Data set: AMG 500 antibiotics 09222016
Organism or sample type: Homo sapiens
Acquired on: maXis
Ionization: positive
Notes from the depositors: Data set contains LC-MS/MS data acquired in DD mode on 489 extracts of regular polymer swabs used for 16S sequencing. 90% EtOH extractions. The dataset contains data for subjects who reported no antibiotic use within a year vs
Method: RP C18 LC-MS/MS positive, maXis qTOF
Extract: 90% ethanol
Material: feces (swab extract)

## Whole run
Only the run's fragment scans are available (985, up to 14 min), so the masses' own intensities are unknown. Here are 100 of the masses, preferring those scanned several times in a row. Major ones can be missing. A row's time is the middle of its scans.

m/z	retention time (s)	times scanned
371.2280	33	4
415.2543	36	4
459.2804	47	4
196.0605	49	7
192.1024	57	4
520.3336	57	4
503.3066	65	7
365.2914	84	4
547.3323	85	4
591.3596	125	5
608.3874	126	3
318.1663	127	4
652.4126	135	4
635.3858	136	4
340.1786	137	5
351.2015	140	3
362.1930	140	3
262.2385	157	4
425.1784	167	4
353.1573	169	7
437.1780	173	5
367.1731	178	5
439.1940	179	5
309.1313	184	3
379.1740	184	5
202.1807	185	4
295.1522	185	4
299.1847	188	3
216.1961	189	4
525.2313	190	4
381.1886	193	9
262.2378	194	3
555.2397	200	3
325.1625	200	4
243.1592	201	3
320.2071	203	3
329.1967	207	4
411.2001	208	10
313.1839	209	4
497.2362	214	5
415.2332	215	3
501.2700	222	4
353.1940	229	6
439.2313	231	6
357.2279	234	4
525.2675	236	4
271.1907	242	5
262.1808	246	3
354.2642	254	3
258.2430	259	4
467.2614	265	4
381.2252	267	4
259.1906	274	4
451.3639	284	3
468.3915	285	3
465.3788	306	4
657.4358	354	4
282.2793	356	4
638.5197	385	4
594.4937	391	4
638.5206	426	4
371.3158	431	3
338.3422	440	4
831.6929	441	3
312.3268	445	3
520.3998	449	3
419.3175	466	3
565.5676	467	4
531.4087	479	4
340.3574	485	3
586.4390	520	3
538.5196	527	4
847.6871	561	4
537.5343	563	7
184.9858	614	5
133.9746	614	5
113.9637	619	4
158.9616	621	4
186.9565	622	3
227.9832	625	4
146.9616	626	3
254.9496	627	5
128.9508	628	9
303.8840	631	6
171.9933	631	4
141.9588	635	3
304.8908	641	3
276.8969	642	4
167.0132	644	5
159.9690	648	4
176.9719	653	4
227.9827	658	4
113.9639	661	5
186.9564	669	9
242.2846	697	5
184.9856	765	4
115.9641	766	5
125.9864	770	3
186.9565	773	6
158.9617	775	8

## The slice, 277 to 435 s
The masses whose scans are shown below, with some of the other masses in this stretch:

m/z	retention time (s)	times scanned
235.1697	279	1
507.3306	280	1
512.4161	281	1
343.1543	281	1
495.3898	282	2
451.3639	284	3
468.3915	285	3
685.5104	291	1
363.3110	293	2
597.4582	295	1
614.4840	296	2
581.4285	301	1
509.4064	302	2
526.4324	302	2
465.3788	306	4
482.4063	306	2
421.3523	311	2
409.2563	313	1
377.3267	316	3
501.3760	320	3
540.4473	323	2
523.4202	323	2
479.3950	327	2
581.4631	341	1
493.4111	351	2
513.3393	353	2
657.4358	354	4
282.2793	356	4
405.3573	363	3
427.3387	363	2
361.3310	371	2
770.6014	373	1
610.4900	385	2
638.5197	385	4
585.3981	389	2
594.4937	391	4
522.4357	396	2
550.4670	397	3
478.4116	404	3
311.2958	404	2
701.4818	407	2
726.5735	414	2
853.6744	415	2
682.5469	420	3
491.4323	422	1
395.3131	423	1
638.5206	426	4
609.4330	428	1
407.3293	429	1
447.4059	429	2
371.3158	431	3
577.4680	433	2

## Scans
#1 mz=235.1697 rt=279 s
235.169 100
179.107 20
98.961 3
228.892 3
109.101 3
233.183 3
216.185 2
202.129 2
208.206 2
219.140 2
Mass differences fit C4H8 to 179.107. Ion C15H23O2+, likely [M+H]+ of C15H22O2; structure open. Confidence 0.82.

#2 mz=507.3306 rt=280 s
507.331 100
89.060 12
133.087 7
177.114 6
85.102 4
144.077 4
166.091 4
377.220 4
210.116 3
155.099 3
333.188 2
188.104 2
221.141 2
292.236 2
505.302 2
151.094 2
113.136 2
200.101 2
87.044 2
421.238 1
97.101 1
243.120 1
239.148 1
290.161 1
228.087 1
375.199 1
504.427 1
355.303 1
Best ion formula, uncertain: C27H48NaO7+. Another ion of the same compound would help confirm this.

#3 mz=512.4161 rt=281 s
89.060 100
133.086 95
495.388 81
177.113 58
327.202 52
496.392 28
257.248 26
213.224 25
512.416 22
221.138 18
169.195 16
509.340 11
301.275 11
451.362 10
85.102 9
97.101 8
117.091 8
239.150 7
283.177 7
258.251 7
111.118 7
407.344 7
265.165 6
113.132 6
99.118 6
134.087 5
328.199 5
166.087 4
Mass differences fit NH3 to 495.388. Peaks explained: 495.388 C26H55O8+, 327.202 C14H31O8+, 257.248 C16H33O2+, 177.113 C8H17O4+, 133.086 C6H13O3+, 89.060 C4H9O2+. [M+NH4]+ of C26H54O8; a weak lead is Dodecylheptaglycol, CCCCCCCCCCCCOCCOCCOCCOCCOCCOCCOCCO or something close to it. Confidence 0.68. Likely class: Organooxygen compounds.

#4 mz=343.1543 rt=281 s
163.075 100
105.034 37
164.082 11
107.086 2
[M+H]+ of C20H22O5; best candidate, uncertain: Di(propylene glycol) dibenzoate, CC(COCC(C)OC(=O)c1ccccc1)OC(=O)c1ccccc1. Confidence 0.61. Likely class: Benzene and substituted derivatives.
Ranked candidates for C20H22O5 [M+H]+: Di(propylene glycol) dibenzoate, CC(COCC(C)OC(=O)c1ccccc1)OC(=O)c1ccccc1 (0.61); 2-(2-benzoyloxypropoxy)propyl benzoate, CC(COC(=O)c1ccccc1)OCC(C)OC(=O)c1ccccc1 (0.11); 3-(3-benzoyloxypropoxy)propyl benzoate, O=C(OCCCOCCCOC(=O)c1ccccc1)c1ccccc1 (0.10); 2-(1-benzoyloxypropan-2-yloxy)propyl benzoate, CC(COC(=O)c1ccccc1)OC(C)COC(=O)c1ccccc1 (0.09); not listed (0.09)

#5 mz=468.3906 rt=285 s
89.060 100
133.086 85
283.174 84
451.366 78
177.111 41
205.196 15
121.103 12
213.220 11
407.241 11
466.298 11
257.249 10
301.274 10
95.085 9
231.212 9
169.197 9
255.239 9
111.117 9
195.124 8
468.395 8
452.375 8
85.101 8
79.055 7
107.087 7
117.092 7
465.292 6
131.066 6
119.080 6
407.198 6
[M+NH4]+ of C24H50O7; a weak lead is Hexaethylene glycol monododecyl ether, CCCCCCCCCCCCOCCOCCOCCOCCOCCOCCO or something close to it. Confidence 0.60. Likely class: Organooxygen compounds.

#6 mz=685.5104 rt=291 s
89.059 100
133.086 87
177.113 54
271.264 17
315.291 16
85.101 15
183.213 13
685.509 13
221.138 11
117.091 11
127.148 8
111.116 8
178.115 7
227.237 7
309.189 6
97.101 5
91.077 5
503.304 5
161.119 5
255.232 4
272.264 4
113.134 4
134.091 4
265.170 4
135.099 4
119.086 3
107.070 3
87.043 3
Assigned ions: 133.086 C6H13O3+, 89.059 C4H9O2+. [M+H]+ of C35H72O12; a weak lead is CCCCCCCCCCCCCOCCOCCOCCOCCOCCOCCOCCOCCOCCOCCOCCO or something close to it. Confidence 0.51. Likely class: Organooxygen compounds.
Ranked candidates for C35H72O12 [M+H]+: CCCCCCCCCCCCCOCCOCCOCCOCCOCCOCCOCCOCCOCCOCCOCCO (0.37); CC(C)CCCCCCCCCCOCCOCCOCCOCCOCCOCCOCCOCCOCCOCCOCCO (0.04); not listed (0.59)

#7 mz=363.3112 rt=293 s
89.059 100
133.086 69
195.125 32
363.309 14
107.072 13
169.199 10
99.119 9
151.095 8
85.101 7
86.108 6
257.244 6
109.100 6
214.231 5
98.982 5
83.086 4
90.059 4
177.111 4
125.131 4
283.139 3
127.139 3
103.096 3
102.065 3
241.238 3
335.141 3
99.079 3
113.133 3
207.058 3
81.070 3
[M+H]+ of C20H42O5; a weak lead is 3,6,9,12-Tetraoxatetracosan-1-ol, CCCCCCCCCCCCOCCOCCOCCOCCO or something close to it. Confidence 0.55. Likely class: Organooxygen compounds. This scan alone may not settle the call.
Ranked candidates for C20H42O5 [M+H]+: 3,6,9,12-Tetraoxatetracosan-1-ol, CCCCCCCCCCCCOCCOCCOCCOCCO (0.27); 2-[2-[2-[2-(3-methylundecoxy)ethoxy]ethoxy]ethoxy]ethanol, CCCCCCCCC(C)CCOCCOCCOCCOCCO (0.03); not listed (0.70)

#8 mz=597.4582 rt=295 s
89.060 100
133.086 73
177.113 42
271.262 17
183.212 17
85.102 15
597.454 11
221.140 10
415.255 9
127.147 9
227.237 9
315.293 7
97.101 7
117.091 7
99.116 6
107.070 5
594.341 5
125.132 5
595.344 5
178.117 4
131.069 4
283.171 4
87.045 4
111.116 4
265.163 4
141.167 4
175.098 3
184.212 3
Ion C31H65O10+, likely [M+H]+ of C31H64O10; structure open. Confidence 0.82. Likely class: Organooxygen compounds.
Ranked candidates for C31H64O10 [M+H]+: CCCCCCCCCCCCCOCCOCCOCCOCCOCCOCCOCCOCCOCCO (0.35); CCCCCCCCCCC(C)COCCOCCOCCOCCOCCOCCOCCOCCOCCO (0.04); CC(C)CCCCCCCCCCOCCOCCOCCOCCOCCOCCOCCOCCOCCO (0.04); CCCCCCCC(CCCCC)OCCOCCOCCOCCOCCOCCOCCOCCOCCO (0.03); not listed (0.54)

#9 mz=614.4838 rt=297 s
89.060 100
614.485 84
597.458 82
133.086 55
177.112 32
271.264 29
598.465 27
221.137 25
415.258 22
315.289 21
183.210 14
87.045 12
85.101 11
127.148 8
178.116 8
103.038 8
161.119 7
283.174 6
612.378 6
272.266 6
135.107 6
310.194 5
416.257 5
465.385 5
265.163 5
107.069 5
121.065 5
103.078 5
Comes out with scan 8, and the two masses fit one molecule, C31H64O10, as [M+H]+ there and [M+NH4]+ here. Mass differences fit NH3 to 597.458. [M+NH4]+ of C31H64O10; a weak lead is CCCCCCCCCCCCCOCCOCCOCCOCCOCCOCCOCCOCCOCCO or something close to it. Confidence 0.51. Likely class: Organooxygen compounds.
Ranked candidates for C31H64O10 [M+NH4]+: CCCCCCCCCCCCCOCCOCCOCCOCCOCCOCCOCCOCCOCCO (0.37); CC(C)CCCCCCCCCCOCCOCCOCCOCCOCCOCCOCCOCCOCCO (0.06); CCCCCCCCCCC(C)COCCOCCOCCOCCOCCOCCOCCOCCOCCO (0.04); not listed (0.53)

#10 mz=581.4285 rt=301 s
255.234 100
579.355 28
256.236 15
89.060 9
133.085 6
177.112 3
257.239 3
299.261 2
Best ion formula, uncertain: C30H61O10+. This scan alone may not settle the call.

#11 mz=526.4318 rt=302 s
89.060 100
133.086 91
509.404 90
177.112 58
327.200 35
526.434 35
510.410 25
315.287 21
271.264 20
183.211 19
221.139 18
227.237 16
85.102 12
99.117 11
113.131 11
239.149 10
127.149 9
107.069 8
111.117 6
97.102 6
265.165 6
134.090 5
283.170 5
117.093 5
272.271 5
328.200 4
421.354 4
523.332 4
Mass differences fit NH3 to 509.404. Assigned product ions: 509.404 C27H57O8+, 327.200 C14H31O8+. Ion C27H60NO8+, likely [M+NH4]+ of C27H56O8; structure open. Confidence 0.90. Likely class: Organooxygen compounds.
Ranked candidates for C27H56O8 [M+NH4]+: CCCCCCCCCCCCCOCCOCCOCCOCCOCCOCCOCCO (0.23); CC(C)CCCCCCCCCCOCCOCCOCCOCCOCCOCCOCCO (0.16); not listed (0.61)

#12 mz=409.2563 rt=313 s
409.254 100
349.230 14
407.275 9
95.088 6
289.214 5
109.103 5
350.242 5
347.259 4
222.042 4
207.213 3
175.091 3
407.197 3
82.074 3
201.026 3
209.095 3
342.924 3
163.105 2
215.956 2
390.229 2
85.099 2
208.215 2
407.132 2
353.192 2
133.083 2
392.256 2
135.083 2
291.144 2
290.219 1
Mass differences fit C4H8 to 353.192. Best ion formula, uncertain: C21H38NaO6+. This scan alone may not settle the call.

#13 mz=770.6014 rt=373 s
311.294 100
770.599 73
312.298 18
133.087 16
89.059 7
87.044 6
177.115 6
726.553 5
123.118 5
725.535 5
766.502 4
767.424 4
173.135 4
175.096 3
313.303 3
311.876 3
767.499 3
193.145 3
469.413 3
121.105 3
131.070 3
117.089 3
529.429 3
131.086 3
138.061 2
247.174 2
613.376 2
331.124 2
[M+NH4]+ of C40H80O12; a weak lead is CCCCCCCCCCCCCCCCCC(=O)OCCOCCOCCOCCOCCOCCOCCOCCOCCOCCOCC or something close to it. This scan alone may not settle the call. Confidence 0.51.

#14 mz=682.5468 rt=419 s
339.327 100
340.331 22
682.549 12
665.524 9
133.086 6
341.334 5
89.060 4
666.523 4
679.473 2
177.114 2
Ion C36H76NO10+, likely [M+NH4]+ of C36H72O10; structure open. Confidence 0.87.
Ranked candidates for C36H72O10 [M+NH4]+: CCCCCCCCCCCCCCCCCCCC(=O)OCCOCCOCCOCCOCCOCCOCCOCCO (in silico) (0.18); CCCCCCCCC=CCCCCCCCCOCCOCCOCCOCCOCCOCCOCCOCCOCCO (0.05); not listed (0.77)

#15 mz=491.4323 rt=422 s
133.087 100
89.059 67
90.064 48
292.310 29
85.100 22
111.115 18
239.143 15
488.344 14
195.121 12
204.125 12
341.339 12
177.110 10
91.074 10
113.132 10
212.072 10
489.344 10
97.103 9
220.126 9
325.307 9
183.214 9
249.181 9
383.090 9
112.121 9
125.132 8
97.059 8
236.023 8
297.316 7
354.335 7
Ion C28H59O6+, likely [M+H]+ of C28H58O6; structure open. Some main peaks are unassigned, so the spectrum may be mixed.

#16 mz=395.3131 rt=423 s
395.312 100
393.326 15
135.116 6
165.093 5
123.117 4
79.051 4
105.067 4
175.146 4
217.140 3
Best ion formula, uncertain: C22H44NaO4+. This scan alone may not settle the call.

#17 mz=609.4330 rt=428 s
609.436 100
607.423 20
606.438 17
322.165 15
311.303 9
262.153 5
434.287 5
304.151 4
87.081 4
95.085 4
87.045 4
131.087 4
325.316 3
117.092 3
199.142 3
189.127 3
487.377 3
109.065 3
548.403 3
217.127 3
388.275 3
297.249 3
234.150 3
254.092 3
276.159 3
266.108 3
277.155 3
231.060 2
Low-mass fragments fit 95.085 C7H11+, 87.081 C5H11O+.

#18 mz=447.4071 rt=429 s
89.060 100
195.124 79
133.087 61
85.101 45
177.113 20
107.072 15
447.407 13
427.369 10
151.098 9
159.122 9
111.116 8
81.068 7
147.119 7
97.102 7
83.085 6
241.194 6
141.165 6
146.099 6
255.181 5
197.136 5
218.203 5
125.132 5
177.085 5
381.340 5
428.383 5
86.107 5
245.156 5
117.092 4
[M+H]+ of C26H54O5; a weak lead is 2-[2-[2-(2-octadecoxyethoxy)ethoxy]ethoxy]ethanol, CCCCCCCCCCCCCCCCCCOCCOCCOCCOCCO or something close to it. Confidence 0.51.
Ranked candidates for C26H54O5 [M+H]+: 2-[2-[2-(2-octadecoxyethoxy)ethoxy]ethoxy]ethanol, CCCCCCCCCCCCCCCCCCOCCOCCOCCOCCO (0.46); not listed (0.54)

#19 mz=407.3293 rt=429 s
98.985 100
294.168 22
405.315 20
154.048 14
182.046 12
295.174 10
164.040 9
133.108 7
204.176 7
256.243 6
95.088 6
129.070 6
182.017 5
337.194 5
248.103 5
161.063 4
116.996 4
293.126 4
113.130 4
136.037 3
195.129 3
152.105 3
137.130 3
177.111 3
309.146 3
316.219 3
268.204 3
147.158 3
Ion C22H48O4P+, likely [M+H]+ of C22H47O4P; structure open. Confidence 0.85. Likely class: Organic phosphoric acids and derivatives.
Ranked candidates for C22H47O4P [M+H]+: diheptyl octyl phosphate, CCCCCCCCOP(=O)(OCCCCCCC)OCCCCCCC (0.07); bis(9-methyldecyl) hydrogen phosphate, CC(C)CCCCCCCCOP(=O)(O)OCCCCCCCCC(C)C (0.05); diundecyl hydrogen phosphate, CCCCCCCCCCCOP(=O)(O)OCCCCCCCCCCC (0.05); not listed (0.83)

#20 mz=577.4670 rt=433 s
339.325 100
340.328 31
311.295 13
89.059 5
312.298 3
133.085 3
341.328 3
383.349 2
Assigned product ions: 339.325 C22H43O2+, 311.295 C20H39O2+. Ion C32H65O8+, likely [M+H]+ of C32H64O8; structure open. Confidence 0.76.
Ranked candidates for C32H64O8 [M+H]+: CCCCCCCCCCCCCCCCCCCC(=O)OCCOCCOCCOCCOCCOCCO (in silico) (0.21); not listed (0.79)

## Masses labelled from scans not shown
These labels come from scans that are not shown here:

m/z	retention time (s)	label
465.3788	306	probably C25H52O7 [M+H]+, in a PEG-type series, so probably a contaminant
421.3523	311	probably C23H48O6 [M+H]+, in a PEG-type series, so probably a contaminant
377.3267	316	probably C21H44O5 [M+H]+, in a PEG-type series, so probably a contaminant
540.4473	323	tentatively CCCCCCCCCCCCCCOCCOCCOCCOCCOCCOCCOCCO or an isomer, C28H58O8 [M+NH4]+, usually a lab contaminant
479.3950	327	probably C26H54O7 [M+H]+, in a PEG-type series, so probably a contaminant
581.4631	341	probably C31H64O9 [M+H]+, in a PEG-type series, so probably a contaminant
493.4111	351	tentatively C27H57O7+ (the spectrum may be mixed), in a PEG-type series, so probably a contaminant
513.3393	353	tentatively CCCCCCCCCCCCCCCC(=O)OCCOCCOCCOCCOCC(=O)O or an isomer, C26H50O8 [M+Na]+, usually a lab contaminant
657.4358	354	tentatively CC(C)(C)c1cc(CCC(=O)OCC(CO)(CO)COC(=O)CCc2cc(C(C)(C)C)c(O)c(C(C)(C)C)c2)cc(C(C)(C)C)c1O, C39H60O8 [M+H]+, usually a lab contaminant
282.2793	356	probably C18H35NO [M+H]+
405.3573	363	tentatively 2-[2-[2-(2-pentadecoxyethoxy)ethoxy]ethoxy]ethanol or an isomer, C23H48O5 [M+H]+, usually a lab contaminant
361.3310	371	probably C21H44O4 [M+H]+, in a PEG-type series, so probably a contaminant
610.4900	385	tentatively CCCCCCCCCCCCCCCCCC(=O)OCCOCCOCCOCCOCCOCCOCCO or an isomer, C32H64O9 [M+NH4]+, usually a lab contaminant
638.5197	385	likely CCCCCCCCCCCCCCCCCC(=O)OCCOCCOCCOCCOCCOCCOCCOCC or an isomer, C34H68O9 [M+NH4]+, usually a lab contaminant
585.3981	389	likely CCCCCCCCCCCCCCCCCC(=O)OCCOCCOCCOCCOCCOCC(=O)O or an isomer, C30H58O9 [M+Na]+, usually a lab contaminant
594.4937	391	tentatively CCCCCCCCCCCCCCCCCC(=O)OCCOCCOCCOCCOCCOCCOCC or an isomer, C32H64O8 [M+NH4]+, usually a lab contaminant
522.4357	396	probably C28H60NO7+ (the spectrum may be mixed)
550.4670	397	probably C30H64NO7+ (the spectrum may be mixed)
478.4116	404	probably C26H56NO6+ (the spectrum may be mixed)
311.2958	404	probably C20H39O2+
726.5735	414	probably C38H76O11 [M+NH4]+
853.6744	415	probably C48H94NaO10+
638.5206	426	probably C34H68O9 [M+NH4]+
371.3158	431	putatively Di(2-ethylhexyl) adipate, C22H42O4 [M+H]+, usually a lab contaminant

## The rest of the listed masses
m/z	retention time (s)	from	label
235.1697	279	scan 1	probably C15H22O2 [M+H]+
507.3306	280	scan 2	tentatively C27H48NaO7+
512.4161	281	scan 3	tentatively Dodecylheptaglycol or an isomer, C26H54O8 [M+NH4]+, usually a lab contaminant
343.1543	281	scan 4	tentatively Di(propylene glycol) dibenzoate, C20H22O5 [M+H]+, usually a lab contaminant
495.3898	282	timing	probably [M+H]+ of the molecule that gives 512.4161 (tentatively Dodecylheptaglycol or an isomer), usually a lab contaminant
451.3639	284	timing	probably [M+H]+ of the molecule that gives 468.3915 (tentatively Hexaethylene glycol monododecyl ether or an isomer), usually a lab contaminant
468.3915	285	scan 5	tentatively Hexaethylene glycol monododecyl ether or an isomer, C24H50O7 [M+NH4]+, usually a lab contaminant
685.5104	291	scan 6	tentatively CCCCCCCCCCCCCOCCOCCOCCOCCOCCOCCOCCOCCOCCOCCOCCO or an isomer, C35H72O12 [M+H]+, usually a lab contaminant
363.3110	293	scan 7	tentatively 3,6,9,12-Tetraoxatetracosan-1-ol or an isomer, C20H42O5 [M+H]+, usually a lab contaminant
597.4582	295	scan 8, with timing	probably [M+H]+ of the molecule that gives 614.4840 (tentatively CCCCCCCCCCCCCOCCOCCOCCOCCOCCOCCOCCOCCOCCO or an isomer), usually a lab contaminant
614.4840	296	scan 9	tentatively CCCCCCCCCCCCCOCCOCCOCCOCCOCCOCCOCCOCCOCCO or an isomer, C31H64O10 [M+NH4]+, usually a lab contaminant
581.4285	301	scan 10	tentatively C30H61O10+
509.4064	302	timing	probably [M+H]+ of the molecule that gives 526.4324 (C27H56O8)
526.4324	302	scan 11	probably C27H56O8 [M+NH4]+
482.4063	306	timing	probably [M+NH4]+ of the molecule that gives 465.3788 (C25H52O7), in a PEG-type series, so probably a contaminant
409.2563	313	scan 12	tentatively C21H38NaO6+
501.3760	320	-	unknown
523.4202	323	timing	probably [M+H]+ of the molecule that gives 540.4473 (tentatively CCCCCCCCCCCCCCOCCOCCOCCOCCOCCOCCOCCO or an isomer), usually a lab contaminant
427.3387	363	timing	probably [M+Na]+ of the molecule that gives 405.3573 (C23H48O5), usually a lab contaminant
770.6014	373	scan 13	tentatively CCCCCCCCCCCCCCCCCC(=O)OCCOCCOCCOCCOCCOCCOCCOCCOCCOCCOCC or an isomer, C40H80O12 [M+NH4]+, usually a lab contaminant
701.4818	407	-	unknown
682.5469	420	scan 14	probably C36H72O10 [M+NH4]+
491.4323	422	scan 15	probably C28H58O6 [M+H]+ (the spectrum may be mixed)
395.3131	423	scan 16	tentatively C22H44NaO4+
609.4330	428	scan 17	unknown
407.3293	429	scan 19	probably C22H47O4P [M+H]+
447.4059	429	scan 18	tentatively 2-[2-[2-(2-octadecoxyethoxy)ethoxy]ethoxy]ethanol or an isomer, C26H54O5 [M+H]+, usually a lab contaminant
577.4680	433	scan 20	probably C32H64O8 [M+H]+

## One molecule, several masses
- At 281 s, 2 masses probably come from one molecule, tentatively Dodecylheptaglycol or an isomer (C26H54O8), usually a lab contaminant: 512.4161 [M+NH4]+ and 495.3898 [M+H]+.
- At 285 s, 2 masses probably come from one molecule, tentatively Hexaethylene glycol monododecyl ether or an isomer (C24H50O7), usually a lab contaminant: 468.3915 [M+NH4]+ and 451.3639 [M+H]+.
- At 296 s, 2 masses probably come from one molecule, tentatively CCCCCCCCCCCCCOCCOCCOCCOCCOCCOCCOCCOCCOCCO or an isomer (C31H64O10), usually a lab contaminant: 614.4840 [M+NH4]+ and 597.4582 [M+H]+.
- At 302 s, 2 masses probably come from one molecule, C27H56O8: 526.4324 [M+NH4]+ and 509.4064 [M+H]+.
- At 306 s, 2 masses probably come from one molecule, C25H52O7, in a PEG-type series, so probably a contaminant: 465.3788 [M+H]+ and 482.4063 [M+NH4]+.
- At 323 s, 2 masses probably come from one molecule, tentatively CCCCCCCCCCCCCCOCCOCCOCCOCCOCCOCCOCCO or an isomer (C28H58O8), usually a lab contaminant: 540.4473 [M+NH4]+ and 523.4202 [M+H]+.
- At 363 s, 2 masses probably come from one molecule, tentatively 2-[2-[2-(2-pentadecoxyethoxy)ethoxy]ethoxy]ethanol or an isomer (C23H48O5), usually a lab contaminant: 405.3573 [M+H]+ and 427.3387 [M+Na]+.